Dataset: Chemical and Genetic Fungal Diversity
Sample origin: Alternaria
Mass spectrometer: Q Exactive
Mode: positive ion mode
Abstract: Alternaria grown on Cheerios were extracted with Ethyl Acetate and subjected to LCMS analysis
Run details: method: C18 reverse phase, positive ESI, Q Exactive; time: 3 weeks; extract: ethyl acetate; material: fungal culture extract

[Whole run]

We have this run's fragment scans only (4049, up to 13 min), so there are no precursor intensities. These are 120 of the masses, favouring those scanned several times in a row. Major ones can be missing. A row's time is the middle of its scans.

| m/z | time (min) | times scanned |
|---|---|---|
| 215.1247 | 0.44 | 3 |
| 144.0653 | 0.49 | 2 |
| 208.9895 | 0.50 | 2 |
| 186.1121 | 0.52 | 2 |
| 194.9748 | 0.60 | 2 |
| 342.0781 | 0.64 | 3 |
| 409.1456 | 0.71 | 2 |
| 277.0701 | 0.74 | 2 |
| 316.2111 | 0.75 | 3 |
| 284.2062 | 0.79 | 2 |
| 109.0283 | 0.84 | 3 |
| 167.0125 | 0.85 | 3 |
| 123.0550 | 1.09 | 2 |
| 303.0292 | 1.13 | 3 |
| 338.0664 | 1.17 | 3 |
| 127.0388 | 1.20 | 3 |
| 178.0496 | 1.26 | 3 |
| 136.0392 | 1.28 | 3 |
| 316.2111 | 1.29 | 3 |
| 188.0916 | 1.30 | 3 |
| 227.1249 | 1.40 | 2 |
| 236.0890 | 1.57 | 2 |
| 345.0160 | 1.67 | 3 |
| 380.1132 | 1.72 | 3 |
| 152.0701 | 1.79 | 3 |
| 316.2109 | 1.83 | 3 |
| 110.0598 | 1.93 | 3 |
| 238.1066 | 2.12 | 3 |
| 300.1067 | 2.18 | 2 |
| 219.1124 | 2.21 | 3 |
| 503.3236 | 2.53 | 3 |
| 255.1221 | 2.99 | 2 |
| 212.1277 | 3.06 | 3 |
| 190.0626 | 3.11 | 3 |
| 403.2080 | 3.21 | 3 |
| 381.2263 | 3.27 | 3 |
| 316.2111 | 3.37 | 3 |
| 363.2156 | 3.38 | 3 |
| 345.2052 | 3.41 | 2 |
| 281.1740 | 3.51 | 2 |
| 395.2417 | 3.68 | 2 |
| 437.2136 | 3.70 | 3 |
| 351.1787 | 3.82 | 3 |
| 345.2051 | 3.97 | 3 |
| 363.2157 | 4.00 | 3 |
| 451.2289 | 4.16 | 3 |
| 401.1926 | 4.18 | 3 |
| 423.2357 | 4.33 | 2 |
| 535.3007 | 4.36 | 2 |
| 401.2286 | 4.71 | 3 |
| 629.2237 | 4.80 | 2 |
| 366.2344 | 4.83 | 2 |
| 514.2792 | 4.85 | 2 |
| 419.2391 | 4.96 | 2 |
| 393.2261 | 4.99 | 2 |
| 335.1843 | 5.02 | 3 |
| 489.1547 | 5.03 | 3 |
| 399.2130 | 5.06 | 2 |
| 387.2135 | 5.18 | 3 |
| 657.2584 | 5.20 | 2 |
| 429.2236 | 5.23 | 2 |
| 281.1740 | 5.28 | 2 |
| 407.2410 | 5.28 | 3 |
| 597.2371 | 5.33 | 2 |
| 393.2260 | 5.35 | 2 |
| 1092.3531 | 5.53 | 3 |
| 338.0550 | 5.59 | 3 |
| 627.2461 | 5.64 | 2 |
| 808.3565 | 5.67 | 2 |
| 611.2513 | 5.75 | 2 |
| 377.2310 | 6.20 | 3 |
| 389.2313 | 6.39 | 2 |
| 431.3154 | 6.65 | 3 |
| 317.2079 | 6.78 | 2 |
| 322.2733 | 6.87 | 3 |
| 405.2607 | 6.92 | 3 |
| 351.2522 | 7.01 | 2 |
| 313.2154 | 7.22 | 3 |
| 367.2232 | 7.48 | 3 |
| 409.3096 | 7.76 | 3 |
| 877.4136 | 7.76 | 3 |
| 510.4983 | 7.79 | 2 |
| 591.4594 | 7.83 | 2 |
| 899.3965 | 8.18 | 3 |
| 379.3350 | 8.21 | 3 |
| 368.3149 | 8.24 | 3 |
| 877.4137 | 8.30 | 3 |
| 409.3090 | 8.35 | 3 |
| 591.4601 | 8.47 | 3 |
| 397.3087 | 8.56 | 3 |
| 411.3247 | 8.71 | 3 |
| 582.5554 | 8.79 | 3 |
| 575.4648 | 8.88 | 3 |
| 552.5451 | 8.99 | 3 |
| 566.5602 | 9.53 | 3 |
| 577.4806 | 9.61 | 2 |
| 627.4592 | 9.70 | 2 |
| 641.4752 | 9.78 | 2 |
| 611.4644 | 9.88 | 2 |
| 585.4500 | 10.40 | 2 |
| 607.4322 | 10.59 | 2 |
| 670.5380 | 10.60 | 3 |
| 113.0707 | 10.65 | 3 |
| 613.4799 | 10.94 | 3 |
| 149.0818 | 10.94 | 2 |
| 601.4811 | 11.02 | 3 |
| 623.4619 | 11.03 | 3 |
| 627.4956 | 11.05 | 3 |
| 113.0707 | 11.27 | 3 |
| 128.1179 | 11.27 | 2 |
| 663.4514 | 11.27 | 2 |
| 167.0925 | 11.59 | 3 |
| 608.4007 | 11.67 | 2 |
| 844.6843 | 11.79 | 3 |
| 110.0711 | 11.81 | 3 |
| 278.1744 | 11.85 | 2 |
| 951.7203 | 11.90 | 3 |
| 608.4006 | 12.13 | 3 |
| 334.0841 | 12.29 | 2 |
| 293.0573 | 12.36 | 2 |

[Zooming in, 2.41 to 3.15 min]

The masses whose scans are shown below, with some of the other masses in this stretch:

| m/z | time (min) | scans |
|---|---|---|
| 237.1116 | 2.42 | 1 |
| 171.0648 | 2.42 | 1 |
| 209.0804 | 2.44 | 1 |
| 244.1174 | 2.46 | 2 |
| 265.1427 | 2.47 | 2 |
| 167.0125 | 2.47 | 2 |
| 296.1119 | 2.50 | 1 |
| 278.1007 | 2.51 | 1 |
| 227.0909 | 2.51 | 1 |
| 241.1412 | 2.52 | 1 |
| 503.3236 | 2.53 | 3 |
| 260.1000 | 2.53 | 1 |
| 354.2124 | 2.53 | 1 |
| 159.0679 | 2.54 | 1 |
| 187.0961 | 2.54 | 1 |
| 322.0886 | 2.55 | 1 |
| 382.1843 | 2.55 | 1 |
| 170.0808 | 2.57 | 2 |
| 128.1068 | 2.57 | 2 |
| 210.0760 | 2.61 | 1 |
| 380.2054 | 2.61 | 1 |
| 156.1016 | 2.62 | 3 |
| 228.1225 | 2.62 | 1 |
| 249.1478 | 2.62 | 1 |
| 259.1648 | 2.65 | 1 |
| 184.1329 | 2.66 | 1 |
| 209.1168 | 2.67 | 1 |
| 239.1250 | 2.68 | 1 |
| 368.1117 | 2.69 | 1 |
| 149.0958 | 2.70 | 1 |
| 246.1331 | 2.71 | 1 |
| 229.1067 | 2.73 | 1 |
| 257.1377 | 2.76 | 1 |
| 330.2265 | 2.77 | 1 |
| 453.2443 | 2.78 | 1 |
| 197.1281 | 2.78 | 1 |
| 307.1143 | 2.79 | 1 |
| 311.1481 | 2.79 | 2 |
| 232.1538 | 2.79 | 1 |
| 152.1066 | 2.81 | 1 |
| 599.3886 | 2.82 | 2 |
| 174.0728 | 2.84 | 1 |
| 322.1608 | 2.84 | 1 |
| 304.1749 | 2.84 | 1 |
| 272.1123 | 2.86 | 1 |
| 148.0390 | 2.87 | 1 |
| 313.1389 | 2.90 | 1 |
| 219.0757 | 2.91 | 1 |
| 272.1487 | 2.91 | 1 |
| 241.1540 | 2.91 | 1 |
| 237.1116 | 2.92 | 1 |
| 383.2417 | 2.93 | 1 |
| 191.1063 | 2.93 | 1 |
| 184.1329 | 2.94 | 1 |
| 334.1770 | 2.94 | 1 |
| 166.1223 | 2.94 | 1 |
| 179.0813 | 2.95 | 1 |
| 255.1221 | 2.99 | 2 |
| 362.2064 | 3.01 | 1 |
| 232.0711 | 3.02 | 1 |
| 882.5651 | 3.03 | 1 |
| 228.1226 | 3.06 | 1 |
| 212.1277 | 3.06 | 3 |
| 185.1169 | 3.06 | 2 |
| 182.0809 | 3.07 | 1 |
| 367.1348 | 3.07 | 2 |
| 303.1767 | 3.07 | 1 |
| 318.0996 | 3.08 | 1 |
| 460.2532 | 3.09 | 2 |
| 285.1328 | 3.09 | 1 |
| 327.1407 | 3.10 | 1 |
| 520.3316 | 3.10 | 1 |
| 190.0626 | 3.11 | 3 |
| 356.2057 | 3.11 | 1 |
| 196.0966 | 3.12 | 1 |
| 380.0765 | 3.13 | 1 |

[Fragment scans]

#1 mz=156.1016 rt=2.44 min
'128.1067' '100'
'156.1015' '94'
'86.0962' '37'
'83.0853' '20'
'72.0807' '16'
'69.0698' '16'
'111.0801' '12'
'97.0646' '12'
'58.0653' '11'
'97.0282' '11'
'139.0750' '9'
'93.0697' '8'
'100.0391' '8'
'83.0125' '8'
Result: Formula C8H13NO2, ion [M+H]+. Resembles Bemegride (CCC1(C)CC(=O)NC(=O)C1) but not peak for peak; possibly an isomer. Belongs to Organoheterocyclic compounds > Piperidines.
Peaks:
  156.1015 C8H14NO2+ precursor
  139.0750 C8H11O2+
  128.1067 C7H14NO+
  111.0801 C7H11O+
  97.0646 C6H9O+
  93.0697 C7H9+
  86.0962 C5H12N+
  83.0853 C6H11+
  72.0807 C4H10N+
  69.0698 C5H9+

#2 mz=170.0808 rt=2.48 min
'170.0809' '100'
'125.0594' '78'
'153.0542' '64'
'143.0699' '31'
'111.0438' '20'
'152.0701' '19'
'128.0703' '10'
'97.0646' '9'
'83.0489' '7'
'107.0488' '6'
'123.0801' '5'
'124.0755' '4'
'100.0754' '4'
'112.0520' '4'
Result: The ion is C8H12NO3+. Estimated probability 0.97.
Peaks:
  170.0809 C8H12NO3+ precursor
  153.0542 C8H9O3+
  152.0701 C8H10NO2+
  143.0699 C7H11O3+
  128.0703 C6H10NO2+
  125.0594 C7H9O2+
  124.0755 C7H10NO+
  111.0438 C6H7O2+
  107.0488 C7H7O+
  100.0754 C5H10NO+
  97.0646 C6H9O+
  83.0489 C5H7O+

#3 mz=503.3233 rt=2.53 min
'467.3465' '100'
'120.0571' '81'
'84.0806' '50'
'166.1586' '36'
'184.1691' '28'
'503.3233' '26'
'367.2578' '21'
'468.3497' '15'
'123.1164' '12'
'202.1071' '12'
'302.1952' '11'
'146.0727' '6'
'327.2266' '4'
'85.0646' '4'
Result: Precursor loses HCl to 467.3465. Fragments with one fitting formula: 166.1586 C11H20N+, 123.1164 C9H15+, 84.0806 C5H10N+. No confident formula. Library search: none.

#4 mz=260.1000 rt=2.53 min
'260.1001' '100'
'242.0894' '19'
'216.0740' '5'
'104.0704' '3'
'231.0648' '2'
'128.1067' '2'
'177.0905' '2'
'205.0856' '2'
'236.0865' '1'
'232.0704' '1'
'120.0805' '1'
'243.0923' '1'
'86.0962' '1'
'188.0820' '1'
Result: Precursor loses H2O to 242.0894. Fragments with one fitting formula: 128.1067 C7H14NO+, 120.0805 C8H10N+, 104.0704 C4H10NO2+. Ranked ion formulas (unconfirmed): C6H19N3O6P+ 0.22; C11H15N3NaO3+ 0.20. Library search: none.

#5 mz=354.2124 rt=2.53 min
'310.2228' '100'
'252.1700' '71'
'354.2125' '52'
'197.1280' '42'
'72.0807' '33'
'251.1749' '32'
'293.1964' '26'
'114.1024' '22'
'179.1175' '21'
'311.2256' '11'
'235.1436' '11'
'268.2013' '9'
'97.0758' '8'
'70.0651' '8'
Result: Best ion formula, uncertain: C16H28N5O4+. Estimated probability 0.54.
Peaks:
  354.2125 C16H28N5O4+ precursor
  310.2228 C15H28N5O2+
  293.1964 C15H25N4O2+
  268.2013 C14H26N3O2+
  252.1700 C13H22N3O2+
  251.1749 C14H23N2O2+
  235.1436 C13H19N2O2+
  197.1280 C10H17N2O2+
  179.1175 C10H15N2O+
  114.1024 C5H12N3+
  97.0758 C5H9N2+
  72.0807 C4H10N+
  70.0651 C4H8N+

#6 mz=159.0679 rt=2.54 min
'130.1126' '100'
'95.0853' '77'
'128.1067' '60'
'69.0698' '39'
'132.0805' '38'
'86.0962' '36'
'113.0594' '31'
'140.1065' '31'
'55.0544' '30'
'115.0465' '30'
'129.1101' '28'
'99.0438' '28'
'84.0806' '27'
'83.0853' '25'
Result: Fragments with one fitting formula: 95.0853 C7H11+, 84.0806 C5H10N+, 83.0853 C6H11+, 69.0698 C5H9+, 55.0544 C4H7+. No confident formula. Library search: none.

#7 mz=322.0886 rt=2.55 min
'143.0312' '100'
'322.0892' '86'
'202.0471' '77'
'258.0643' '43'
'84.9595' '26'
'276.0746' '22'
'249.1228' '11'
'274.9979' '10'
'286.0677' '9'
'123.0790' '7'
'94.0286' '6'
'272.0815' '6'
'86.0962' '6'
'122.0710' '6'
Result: Likely formula C13H17NO7 ([M+Na]+, ion C13H17NNaO7+). A better scan would help confirm this. Estimated probability 0.92.
Peaks:
  322.0892 C13H17NNaO7+ precursor
  202.0471 C9H9NNaO3+
  143.0312 C4H8NaO4+
  94.0286 C5H4NO+
  86.0962 C5H12N+
Structure candidates for C13H17NO7 [M+Na]+, most likely first:
  O=CC(Nc1ccc(C(=O)O)cc1)C(O)C(O)C(O)CO (in silico): 14%
  N-(4-carboxyphenyl)hexopyranosylamine, O=C(O)c1ccc(NC2OC(CO)C(O)C(O)C2O)cc1: 6%
  O=C(O)c1cccc(NC2OC(CO)C(O)C(O)C2O)c1: 5%
  none of these: 75%

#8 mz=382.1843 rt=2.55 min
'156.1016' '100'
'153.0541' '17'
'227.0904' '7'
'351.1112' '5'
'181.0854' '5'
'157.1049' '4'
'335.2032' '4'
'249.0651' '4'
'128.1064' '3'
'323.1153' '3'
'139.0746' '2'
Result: Ranked ion formulas (unconfirmed): C19H28NO7+ 0.52. Assuming C19H28NO7+: fragments: 227.0904 C11H15O5+, 181.0854 C10H13O3+, 156.1016 C8H14NO2+, 153.0541 C8H9O3+. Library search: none.

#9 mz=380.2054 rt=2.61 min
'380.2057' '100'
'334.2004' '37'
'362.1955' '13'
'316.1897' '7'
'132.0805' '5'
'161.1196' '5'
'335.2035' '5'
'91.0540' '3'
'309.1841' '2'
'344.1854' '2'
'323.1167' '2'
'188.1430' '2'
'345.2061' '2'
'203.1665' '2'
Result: Likely formula C20H29NO6 ([M+H]+, ion C20H30NO6+). Estimated probability 0.81.
Peaks:
  380.2057 C20H30NO6+ precursor
  362.1955 C20H28NO5+
  344.1854 C20H26NO4+
  334.2004 C19H28NO4+
  316.1897 C19H26NO3+
  188.1430 C13H18N+
  161.1196 C11H15N+•
  132.0805 C9H10N+
  91.0540 C7H7+

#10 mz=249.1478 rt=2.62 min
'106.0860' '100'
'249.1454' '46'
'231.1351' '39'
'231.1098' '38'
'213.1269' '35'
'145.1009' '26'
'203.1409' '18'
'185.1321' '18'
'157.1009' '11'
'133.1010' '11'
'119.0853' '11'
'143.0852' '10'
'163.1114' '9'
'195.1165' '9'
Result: Likely formula C15H20O3 ([M+H]+, ion C15H21O3+).

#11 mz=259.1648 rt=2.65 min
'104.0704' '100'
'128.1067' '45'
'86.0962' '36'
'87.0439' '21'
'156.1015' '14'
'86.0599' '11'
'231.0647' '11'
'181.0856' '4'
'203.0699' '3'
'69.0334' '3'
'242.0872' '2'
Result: Likely formula C12H22N2O4 ([M+H]+, ion C12H23N2O4+). Estimated probability 0.99.
Peaks:
  181.0856 C10H13O3+
  156.1015 C8H14NO2+
  128.1067 C7H14NO+
  104.0704 C4H10NO2+
  87.0439 C4H7O2+
  86.0962 C5H12N+
  86.0599 C4H8NO+

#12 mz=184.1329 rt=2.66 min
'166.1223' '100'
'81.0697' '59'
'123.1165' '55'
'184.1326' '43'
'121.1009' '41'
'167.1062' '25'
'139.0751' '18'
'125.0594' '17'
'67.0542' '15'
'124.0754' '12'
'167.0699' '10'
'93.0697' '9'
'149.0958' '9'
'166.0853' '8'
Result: The ion is C10H18NO2+. Estimated probability 1.00.
Peaks:
  184.1326 C10H18NO2+ precursor
  167.1062 C10H15O2+
  166.1223 C10H16NO+
  149.0958 C10H13O+
  139.0751 C8H11O2+
  125.0594 C7H9O2+
  124.0754 C7H10NO+
  123.1165 C9H15+
  93.0697 C7H9+
  81.0697 C6H9+
  67.0542 C5H7+

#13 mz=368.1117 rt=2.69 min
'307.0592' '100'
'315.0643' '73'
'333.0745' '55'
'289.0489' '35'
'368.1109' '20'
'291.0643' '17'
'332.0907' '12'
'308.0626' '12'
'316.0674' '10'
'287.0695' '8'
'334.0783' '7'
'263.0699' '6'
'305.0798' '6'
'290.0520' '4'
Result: Likely formula C20H17NO6 ([M+H]+, ion C20H18NO6+). Estimated probability 0.96. Class: Naphthacenes.
Peaks:
  368.1109 C20H18NO6+ precursor
  333.0745 C20H13O5+
  332.0907 C20H14NO4+
  315.0643 C20H11O4+
  307.0592 C18H11O5+
  305.0798 C19H13O4+
  291.0643 C18H11O4+
  287.0695 C19H11O3+
  263.0699 C17H11O3+
Structure candidates for C20H17NO6 [M+H]+, most likely first:
  CC(O)C1(N)CC(=O)c2c(O)c3c(c(O)c2C1)C(=O)c1ccccc1C3=O (in silico): 9%
  CC(=O)C1Cc2c(O)c3c(c(O)c2C(N)(O)C1)C(=O)c1ccccc1C3=O: 5%
  NCC(=O)C1Cc2c(O)c3c(c(O)c2C(O)C1)C(=O)c1ccccc1C3=O: 5%
  none of these: 81%

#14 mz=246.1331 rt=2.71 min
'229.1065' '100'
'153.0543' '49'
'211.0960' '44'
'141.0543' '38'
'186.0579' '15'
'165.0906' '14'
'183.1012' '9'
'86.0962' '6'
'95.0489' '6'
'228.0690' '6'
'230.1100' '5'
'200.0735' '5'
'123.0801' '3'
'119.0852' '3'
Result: Likely formula C11H16O5 ([M+NH4]+, ion C11H20NO5+). Estimated probability 0.99.
Peaks:
  229.1065 C11H17O5+
  211.0960 C11H15O4+
  183.1012 C10H15O3+
  165.0906 C10H13O2+
  153.0543 C8H9O3+
  141.0543 C7H9O3+
  95.0489 C6H7O+

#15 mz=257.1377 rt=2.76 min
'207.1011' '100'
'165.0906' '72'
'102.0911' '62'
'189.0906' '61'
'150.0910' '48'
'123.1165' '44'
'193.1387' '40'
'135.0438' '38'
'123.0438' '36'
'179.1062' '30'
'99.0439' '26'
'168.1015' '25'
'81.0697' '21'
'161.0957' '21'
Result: Likely formula C13H20O5 ([M+H]+, ion C13H21O5+). Estimated probability 0.93.
Peaks:
  207.1011 C12H15O3+
  189.0906 C12H13O2+
  179.1062 C11H15O2+
  165.0906 C10H13O2+
  161.0957 C11H13O+
  135.0438 C8H7O2+
  123.1165 C9H15+
  123.0438 C7H7O2+
  99.0439 C5H7O2+
  81.0697 C6H9+

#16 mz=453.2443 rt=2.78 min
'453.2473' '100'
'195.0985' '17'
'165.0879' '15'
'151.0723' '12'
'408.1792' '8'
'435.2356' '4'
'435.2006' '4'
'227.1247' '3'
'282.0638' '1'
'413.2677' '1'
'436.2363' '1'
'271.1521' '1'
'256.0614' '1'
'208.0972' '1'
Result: Ranked ion formulas (unconfirmed): C22H38NaO8+ 0.61. If right, neutral C22H38O8, [M+Na]+. Assuming C22H38NaO8+: fragment formulas: 435.2356 C22H36NaO7+, 227.1247 C10H20NaO4+, 195.0985 C9H16NaO3+, 165.0879 C8H14NaO2+, 151.0723 C7H12NaO2+. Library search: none.

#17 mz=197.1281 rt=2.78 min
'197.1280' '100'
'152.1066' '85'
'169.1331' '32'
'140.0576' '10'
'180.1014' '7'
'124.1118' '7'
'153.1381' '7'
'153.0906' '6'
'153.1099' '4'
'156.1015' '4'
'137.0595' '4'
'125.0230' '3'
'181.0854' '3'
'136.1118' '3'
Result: The ion is C10H17N2O2+. Estimated probability 1.00.
Peaks:
  197.1280 C10H17N2O2+ precursor
  180.1014 C10H14NO2+
  169.1331 C9H17N2O+
  156.1015 C8H14NO2+
  153.1381 C9H17N2+
  153.0906 C9H13O2+
  152.1066 C9H14NO+
  140.0576 C6H8N2O2+•
  137.0595 C8H9O2+
  124.1118 C8H14N+

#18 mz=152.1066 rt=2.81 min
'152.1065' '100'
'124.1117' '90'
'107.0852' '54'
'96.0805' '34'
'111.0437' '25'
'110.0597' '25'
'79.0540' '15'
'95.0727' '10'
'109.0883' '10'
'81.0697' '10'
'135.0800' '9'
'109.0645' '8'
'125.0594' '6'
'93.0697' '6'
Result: The ion is C9H14NO+. Estimated probability 1.00.
Peaks:
  152.1065 C9H14NO+ precursor
  135.0800 C9H11O+
  124.1117 C8H14N+
  110.0597 C6H8NO+
  109.0645 C7H9O+
  107.0852 C8H11+
  96.0805 C6H10N+
  93.0697 C7H9+
  81.0697 C6H9+
  79.0540 C6H7+

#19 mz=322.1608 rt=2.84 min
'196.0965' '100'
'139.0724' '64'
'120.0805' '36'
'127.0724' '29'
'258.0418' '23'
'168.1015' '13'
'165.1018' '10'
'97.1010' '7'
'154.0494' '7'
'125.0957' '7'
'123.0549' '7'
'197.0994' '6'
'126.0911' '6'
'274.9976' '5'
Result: Fragments with one fitting formula: 154.0494 C7H8NO3+, 126.0911 C7H12NO+, 125.0957 C8H13O+, 120.0805 C8H10N+, 97.1010 C7H13+. No confident formula. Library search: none.

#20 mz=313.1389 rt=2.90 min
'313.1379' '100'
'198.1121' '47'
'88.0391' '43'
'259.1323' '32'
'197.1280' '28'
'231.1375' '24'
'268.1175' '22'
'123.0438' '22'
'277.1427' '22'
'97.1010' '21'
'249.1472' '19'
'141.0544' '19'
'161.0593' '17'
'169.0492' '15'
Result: Likely formula C14H20N2O6 ([M+H]+, ion C14H21N2O6+). Estimated probability 0.81.
Peaks:
  313.1379 C14H21N2O6+ precursor
  268.1175 C13H18NO5+
  198.1121 C10H16NO3+
  197.1280 C10H17N2O2+
  169.0492 C8H9O4+
  161.0593 C10H9O2+
  141.0544 C7H9O3+
  123.0438 C7H7O2+
  97.1010 C7H13+
  88.0391 C3H6NO2+

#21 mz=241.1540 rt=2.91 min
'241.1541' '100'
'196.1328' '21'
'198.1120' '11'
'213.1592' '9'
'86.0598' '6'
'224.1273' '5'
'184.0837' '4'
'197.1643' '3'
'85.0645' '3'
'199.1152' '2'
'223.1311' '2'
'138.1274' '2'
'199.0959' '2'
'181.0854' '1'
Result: Best ion formula, uncertain: C12H21N2O3+. Estimated probability 0.77.
Peaks:
  241.1541 C12H21N2O3+ precursor
  224.1273 C12H18NO3+
  213.1592 C11H21N2O2+
  198.1120 C10H16NO3+
  197.1643 C11H21N2O+
  196.1328 C11H18NO2+
  184.0837 C8H12N2O3+•
  181.0854 C10H13O3+
  138.1274 C9H16N+
  86.0598 C4H8NO+
  85.0645 C5H9O+

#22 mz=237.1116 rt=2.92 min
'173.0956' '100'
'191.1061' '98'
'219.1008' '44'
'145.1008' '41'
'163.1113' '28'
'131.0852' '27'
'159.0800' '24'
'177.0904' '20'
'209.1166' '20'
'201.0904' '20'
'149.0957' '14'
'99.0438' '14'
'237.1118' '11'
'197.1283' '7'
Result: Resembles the [M+H]+ spectrum of a known compound (CC(C(=O)O)=C1CCC2(C)CCC(=O)C(C)C2C1=O, m/z 265.1434); the precursor differs by -C2H4. (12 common, 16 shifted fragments) Formula C13H16O4, [M+H]+. Treat the relationship as a lead only.
Peaks:
  237.1118 C13H17O4+ precursor
  219.1008 C13H15O3+
  209.1166 C12H17O3+
  201.0904 C13H13O2+
  191.1061 C12H15O2+
  177.0904 C11H13O2+
  173.0956 C12H13O+
  163.1113 C11H15O+
  159.0800 C11H11O+
  149.0957 C10H13O+
  145.1008 C11H13+
  131.0852 C10H11+

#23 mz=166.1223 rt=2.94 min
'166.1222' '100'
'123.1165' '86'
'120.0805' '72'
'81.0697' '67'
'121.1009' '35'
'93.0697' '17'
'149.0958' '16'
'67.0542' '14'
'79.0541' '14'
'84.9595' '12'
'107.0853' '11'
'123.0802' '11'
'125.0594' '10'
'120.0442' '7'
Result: The ion is C10H16NO+. Estimated probability 0.99.
Peaks:
  166.1222 C10H16NO+ precursor
  149.0958 C10H13O+
  123.1165 C9H15+
  123.0802 C8H11O+
  120.0805 C8H10N+
  107.0853 C8H11+
  93.0697 C7H9+
  81.0697 C6H9+
  79.0541 C6H7+
  67.0542 C5H7+

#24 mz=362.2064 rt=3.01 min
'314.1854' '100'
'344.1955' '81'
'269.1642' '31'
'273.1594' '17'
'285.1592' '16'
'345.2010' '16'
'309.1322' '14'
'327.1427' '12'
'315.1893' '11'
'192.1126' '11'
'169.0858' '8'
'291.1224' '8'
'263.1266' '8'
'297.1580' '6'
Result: Best ion formula, uncertain: C19H28N3O4+. A better scan would help confirm this. Estimated probability 0.69.
Peaks:
  344.1955 C19H26N3O3+
  314.1854 C18H24N3O2+
  285.1592 C17H21N2O2+
  273.1594 C16H21N2O2+
  269.1642 C17H21N2O+
  263.1266 C15H19O4+
  192.1126 C10H14N3O+
  169.0858 C9H13O3+

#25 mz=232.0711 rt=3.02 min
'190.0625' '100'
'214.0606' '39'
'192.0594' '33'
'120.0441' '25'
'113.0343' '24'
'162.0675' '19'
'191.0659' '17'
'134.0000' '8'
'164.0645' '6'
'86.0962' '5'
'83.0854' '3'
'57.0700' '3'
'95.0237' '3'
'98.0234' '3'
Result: Likely formula C11H9N3O3 ([M+H]+, ion C11H10N3O3+).

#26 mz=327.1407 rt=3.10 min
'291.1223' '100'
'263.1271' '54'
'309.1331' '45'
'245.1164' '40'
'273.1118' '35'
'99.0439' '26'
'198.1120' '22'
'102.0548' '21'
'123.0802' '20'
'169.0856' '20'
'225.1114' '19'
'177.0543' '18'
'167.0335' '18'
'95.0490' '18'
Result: Fragments with one fitting formula: 169.0856 C9H13O3+, 123.0802 C8H11O+, 102.0548 C4H8NO2+, 99.0439 C5H7O2+, 95.0490 C6H7O+. No confident formula. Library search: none.

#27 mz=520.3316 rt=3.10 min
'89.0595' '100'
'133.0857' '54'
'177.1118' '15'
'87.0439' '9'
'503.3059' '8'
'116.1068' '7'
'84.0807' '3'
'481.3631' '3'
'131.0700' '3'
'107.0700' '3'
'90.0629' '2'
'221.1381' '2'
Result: The ion is C22H50NO12+. Estimated probability 0.98. Class: Organooxygen compounds.
Peaks:
  503.3059 C22H47O12+
  177.1118 C8H17O4+
  133.0857 C6H13O3+
  89.0595 C4H9O2+
  87.0439 C4H7O2+

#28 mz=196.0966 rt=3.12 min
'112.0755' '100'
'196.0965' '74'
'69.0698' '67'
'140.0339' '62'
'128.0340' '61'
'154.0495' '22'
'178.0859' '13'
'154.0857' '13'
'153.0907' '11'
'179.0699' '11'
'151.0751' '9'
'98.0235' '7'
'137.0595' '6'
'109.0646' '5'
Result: The ion is C10H14NO3+. Estimated probability 0.99.
Peaks:
  196.0965 C10H14NO3+ precursor
  179.0699 C10H11O3+
  178.0859 C10H12NO2+
  154.0857 C8H12NO2+
  154.0495 C7H8NO3+
  153.0907 C9H13O2+
  151.0751 C9H11O2+
  140.0339 C6H6NO3+
  137.0595 C8H9O2+
  128.0340 C5H6NO3+
  112.0755 C6H10NO+
  109.0646 C7H9O+
  98.0235 C4H4NO2+
  69.0698 C5H9+

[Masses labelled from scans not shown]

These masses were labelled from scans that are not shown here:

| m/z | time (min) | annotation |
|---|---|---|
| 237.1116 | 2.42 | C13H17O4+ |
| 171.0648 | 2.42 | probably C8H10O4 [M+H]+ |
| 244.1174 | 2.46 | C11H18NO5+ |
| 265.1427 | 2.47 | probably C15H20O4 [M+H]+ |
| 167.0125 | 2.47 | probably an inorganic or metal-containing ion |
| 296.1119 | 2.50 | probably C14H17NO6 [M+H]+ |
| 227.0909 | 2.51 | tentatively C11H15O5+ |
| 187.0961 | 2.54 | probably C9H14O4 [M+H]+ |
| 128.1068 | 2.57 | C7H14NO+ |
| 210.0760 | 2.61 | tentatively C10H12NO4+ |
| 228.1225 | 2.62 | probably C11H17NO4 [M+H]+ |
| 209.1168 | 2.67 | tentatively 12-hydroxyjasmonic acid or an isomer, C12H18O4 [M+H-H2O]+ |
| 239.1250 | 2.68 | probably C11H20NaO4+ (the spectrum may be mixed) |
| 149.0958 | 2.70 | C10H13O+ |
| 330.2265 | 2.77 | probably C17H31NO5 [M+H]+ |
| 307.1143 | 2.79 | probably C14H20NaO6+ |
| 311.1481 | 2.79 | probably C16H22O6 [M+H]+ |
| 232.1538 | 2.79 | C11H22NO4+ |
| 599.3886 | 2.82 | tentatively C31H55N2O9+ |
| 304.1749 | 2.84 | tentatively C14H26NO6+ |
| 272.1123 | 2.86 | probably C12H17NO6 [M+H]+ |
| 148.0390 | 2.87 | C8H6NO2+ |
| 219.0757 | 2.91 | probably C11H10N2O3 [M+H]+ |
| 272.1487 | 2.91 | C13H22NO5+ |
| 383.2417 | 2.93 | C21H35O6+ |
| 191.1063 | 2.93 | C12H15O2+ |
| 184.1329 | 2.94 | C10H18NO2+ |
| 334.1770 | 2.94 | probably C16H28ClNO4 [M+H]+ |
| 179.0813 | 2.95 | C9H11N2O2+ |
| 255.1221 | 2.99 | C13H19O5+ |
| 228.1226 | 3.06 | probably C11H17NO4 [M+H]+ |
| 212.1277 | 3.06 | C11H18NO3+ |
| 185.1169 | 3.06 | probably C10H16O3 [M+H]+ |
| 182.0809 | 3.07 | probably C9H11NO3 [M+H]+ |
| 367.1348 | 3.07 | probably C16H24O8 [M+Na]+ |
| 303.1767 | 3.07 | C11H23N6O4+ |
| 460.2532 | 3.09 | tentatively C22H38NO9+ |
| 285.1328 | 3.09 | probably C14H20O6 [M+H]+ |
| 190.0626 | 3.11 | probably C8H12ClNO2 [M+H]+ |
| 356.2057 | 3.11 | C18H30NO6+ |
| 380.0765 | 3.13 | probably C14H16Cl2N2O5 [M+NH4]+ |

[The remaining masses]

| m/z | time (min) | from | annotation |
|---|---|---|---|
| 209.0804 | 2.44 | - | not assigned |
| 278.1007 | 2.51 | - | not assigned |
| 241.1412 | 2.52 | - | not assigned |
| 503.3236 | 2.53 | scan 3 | not assigned |
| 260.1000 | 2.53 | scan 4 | not assigned |
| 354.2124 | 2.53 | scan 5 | tentatively C16H28N5O4+ |
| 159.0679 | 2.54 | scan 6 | not assigned |
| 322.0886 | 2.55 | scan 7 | probably C13H17NO7 [M+Na]+ |
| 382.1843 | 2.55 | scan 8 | not assigned |
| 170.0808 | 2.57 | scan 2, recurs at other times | C8H12NO3+ (perhaps background, or a peak's tail) |
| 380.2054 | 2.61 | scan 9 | probably C20H29NO6 [M+H]+ |
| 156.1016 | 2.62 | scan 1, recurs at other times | tentatively Bemegride or an isomer, C8H13NO2 [M+H]+ (perhaps background, or a peak's tail) |
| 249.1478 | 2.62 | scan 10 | probably C15H20O3 [M+H]+ |
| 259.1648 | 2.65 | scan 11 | probably C12H22N2O4 [M+H]+ |
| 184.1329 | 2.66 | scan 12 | C10H18NO2+ |
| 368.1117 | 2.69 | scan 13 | probably C20H17NO6 [M+H]+ |
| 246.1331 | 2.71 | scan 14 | probably C11H16O5 [M+NH4]+ |
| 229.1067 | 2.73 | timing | probably [M+H]+ of the molecule that gives 246.1331 (C11H16O5) |
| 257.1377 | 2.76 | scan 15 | probably C13H20O5 [M+H]+ |
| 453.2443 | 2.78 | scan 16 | not assigned |
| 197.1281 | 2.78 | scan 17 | C10H17N2O2+ |
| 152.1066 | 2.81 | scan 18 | C9H14NO+ |
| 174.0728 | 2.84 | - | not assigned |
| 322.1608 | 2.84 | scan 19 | not assigned |
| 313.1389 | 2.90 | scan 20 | probably C14H20N2O6 [M+H]+ |
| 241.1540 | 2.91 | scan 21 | tentatively C12H21N2O3+ |
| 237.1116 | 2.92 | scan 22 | probably C13H16O4 [M+H]+ |
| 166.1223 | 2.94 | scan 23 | C10H16NO+ |
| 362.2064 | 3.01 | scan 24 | tentatively C19H28N3O4+ |
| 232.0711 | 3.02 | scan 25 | probably C11H9N3O3 [M+H]+ |
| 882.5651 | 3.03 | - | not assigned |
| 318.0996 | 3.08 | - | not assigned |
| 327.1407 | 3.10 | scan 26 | not assigned |
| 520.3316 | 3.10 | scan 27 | C22H50NO12+ |
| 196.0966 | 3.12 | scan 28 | C10H14NO3+ |

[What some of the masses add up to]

- At 2.71 min, 2 masses probably come from one molecule, C11H16O5: 246.1331 [M+NH4]+ and 229.1067 [M+H]+.